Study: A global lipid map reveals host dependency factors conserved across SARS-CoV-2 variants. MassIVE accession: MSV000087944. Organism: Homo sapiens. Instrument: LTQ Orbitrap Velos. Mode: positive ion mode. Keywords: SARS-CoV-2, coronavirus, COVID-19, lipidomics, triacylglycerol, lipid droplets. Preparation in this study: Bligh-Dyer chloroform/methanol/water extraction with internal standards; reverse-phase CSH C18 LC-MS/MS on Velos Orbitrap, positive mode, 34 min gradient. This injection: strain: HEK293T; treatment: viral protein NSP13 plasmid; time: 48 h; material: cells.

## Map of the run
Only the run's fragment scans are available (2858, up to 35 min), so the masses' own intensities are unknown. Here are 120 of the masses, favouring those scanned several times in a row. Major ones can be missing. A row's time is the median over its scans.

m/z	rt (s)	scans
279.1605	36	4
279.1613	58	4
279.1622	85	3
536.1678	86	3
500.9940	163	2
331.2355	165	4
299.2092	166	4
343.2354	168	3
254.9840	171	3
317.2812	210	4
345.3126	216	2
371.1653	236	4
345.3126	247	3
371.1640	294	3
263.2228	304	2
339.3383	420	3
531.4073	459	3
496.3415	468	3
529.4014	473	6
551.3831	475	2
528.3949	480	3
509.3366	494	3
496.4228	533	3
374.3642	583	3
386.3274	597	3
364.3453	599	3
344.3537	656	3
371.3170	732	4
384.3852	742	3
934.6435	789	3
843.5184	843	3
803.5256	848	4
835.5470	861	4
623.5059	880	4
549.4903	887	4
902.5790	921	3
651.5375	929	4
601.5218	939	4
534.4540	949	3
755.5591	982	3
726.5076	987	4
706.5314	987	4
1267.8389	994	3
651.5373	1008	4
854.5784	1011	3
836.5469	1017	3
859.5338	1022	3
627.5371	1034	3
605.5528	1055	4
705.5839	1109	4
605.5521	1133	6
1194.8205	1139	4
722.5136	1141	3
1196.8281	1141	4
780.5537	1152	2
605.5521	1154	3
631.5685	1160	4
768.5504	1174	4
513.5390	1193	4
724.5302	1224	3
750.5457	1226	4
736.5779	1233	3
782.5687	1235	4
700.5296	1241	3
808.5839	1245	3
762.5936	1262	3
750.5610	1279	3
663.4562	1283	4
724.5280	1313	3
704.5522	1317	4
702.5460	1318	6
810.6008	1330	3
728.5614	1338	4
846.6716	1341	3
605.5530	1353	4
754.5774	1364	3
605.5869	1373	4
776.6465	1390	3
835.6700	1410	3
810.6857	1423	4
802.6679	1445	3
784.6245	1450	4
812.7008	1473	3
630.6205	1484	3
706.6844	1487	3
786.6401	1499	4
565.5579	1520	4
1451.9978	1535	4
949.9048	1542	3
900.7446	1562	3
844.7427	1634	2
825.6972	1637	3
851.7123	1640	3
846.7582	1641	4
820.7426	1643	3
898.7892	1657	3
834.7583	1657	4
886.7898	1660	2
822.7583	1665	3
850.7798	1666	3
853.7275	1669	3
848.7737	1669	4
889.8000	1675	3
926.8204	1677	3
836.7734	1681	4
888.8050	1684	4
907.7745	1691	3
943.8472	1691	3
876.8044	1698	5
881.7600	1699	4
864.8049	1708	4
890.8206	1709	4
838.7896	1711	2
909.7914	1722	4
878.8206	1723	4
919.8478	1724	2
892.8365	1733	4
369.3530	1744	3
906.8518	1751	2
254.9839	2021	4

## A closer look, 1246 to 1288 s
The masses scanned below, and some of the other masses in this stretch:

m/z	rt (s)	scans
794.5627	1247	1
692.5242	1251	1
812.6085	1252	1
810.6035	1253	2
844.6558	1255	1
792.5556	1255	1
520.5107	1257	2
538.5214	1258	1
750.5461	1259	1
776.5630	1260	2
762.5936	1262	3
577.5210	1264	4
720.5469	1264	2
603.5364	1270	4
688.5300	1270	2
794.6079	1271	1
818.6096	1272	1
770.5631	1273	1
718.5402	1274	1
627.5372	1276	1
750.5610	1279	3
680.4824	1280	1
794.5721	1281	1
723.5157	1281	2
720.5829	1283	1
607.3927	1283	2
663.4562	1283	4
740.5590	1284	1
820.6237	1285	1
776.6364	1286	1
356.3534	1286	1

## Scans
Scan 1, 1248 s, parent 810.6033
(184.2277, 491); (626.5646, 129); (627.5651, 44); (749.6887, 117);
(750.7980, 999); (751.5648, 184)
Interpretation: Ion formula probably C46H85NO8P+. This scan alone may not settle the call. Some main peaks are unassigned, so the spectrum may be mixed.

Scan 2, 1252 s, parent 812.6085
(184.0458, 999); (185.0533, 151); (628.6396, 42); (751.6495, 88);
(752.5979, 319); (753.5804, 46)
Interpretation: Ion formula probably C46H85NO8P+. What was isolated is the M+2 isotope of that ion.

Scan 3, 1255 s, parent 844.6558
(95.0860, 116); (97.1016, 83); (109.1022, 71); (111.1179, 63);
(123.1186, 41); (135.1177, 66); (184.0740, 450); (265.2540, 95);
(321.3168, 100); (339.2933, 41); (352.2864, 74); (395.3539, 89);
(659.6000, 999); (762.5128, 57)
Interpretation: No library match. Formula: undetermined. Small ions: 135.1177 C10H15+, 109.1022 C8H13+, 97.1016 C7H13+, 95.0860 C7H11+.

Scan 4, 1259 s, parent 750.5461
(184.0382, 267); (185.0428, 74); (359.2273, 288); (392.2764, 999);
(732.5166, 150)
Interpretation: Ion formula probably C43H77NO7P+. This scan alone may not settle the call.

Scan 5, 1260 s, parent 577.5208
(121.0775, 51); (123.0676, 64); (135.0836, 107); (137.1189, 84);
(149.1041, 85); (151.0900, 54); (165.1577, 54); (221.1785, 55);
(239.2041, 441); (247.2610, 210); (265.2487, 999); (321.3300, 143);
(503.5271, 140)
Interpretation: Ion formula probably C37H69O4+. This scan alone may not settle the call. Some main peaks are unassigned, so the spectrum may be mixed.

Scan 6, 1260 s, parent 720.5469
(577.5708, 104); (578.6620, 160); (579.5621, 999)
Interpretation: Ion formula probably C39H77NO8P+. What was isolated is the M+2 isotope of that ion. Estimated probability 0.56.

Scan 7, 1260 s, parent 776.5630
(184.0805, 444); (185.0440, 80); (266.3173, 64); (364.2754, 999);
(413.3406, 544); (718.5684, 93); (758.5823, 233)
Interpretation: Ion formula probably C45H79NO7P+. This scan alone may not settle the call.

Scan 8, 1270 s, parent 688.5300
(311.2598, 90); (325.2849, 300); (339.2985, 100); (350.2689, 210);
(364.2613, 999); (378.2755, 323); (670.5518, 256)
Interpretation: Ion formula probably C38H75NO7P+. This scan alone may not settle the call.

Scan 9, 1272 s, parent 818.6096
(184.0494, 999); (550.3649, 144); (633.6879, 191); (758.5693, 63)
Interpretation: Ion formula probably C48H85NO7P+. This scan alone may not settle the call. Estimated probability 0.80.

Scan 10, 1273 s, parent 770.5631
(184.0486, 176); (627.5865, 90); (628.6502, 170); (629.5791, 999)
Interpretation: Ion formula probably C43H79NO8P+. What was isolated is the M+2 isotope of that ion.

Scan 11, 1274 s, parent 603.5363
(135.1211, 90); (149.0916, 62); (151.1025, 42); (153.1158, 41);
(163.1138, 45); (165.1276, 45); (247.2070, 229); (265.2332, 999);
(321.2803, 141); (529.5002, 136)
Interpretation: Ion formula C39H71O4+; adduct and structure open. This scan alone may not settle the call. Some main peaks are unassigned, so the spectrum may be mixed.

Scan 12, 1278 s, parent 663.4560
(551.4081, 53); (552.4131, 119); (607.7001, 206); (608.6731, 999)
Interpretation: Ion formula C42H64O4P+; adduct and structure open. This scan alone may not settle the call. Some main peaks are unassigned, so the spectrum may be mixed.

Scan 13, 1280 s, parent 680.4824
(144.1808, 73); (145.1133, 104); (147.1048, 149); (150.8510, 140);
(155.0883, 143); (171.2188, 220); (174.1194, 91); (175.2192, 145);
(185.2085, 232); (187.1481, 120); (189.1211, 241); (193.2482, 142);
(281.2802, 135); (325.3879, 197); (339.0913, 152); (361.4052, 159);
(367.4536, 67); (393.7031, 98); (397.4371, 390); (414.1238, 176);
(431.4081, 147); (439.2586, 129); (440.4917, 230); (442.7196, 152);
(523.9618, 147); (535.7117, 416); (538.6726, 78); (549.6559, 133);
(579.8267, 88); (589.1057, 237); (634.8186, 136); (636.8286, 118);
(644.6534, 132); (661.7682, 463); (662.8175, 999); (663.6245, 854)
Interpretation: Ion formula C42H67NO4P+; adduct and structure open. Another ion of the same compound would help confirm this. Some main peaks are unassigned, so the spectrum may be mixed.

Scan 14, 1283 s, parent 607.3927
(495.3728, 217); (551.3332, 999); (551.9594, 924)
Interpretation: Ion formula probably C38H56O4P+. This scan alone may not settle the call.

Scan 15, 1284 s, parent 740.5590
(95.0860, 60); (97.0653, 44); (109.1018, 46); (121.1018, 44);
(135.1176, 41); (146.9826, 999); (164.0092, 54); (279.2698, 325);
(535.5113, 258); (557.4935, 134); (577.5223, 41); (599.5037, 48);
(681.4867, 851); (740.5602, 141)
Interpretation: Peaks explained: 681.4867 C37H71NaO7P+, 535.5113 C35H67O3+, 279.2698 C19H35O+, 146.9826 C2H5NaO4P+. Likely formula C40H80NO7P ([M+Na]+, ion C40H80NNaO7P+). Estimated probability 0.88.

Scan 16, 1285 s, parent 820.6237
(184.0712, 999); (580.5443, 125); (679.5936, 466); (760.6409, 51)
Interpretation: Ion formula probably C48H87NO7P+.

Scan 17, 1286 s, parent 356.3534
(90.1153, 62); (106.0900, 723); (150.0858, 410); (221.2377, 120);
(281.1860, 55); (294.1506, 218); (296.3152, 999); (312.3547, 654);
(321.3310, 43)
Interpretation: Ion formula probably C22H46NO2+. Some main peaks are unassigned, so the spectrum may be mixed.

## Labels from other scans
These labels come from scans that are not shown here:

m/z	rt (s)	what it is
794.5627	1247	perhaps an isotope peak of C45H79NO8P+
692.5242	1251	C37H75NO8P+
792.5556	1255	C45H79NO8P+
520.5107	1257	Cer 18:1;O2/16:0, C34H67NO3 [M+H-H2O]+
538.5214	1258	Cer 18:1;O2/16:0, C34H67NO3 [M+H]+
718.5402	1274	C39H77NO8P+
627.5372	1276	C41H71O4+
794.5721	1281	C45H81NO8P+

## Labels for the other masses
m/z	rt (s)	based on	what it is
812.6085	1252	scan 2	perhaps an isotope peak of C46H85NO8P+
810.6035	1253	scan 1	tentatively C46H85NO8P+ (the spectrum may be mixed)
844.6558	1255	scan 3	no label
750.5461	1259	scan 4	tentatively C43H77NO7P+
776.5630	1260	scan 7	tentatively C45H79NO7P+
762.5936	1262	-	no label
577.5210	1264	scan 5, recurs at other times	tentatively C37H69O4+ (the spectrum may be mixed) (perhaps background, or a peak's tail)
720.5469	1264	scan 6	perhaps an isotope peak of C39H77NO8P+
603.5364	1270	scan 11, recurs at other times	probably C39H71O4+ (the spectrum may be mixed) (perhaps background, or a peak's tail)
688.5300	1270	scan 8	tentatively C38H75NO7P+
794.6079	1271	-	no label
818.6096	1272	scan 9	tentatively C48H85NO7P+
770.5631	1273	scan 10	perhaps an isotope peak of C43H79NO8P+
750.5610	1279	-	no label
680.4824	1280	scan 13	probably C42H67NO4P+ (the spectrum may be mixed)
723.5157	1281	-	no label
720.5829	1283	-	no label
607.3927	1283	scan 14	tentatively C38H56O4P+
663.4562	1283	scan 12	probably C42H64O4P+ (the spectrum may be mixed)
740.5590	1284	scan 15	probably C40H80NO7P [M+Na]+
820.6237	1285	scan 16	tentatively C48H87NO7P+
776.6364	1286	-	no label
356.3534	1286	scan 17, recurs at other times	tentatively C22H46NO2+ (the spectrum may be mixed) (perhaps background, or a peak's tail)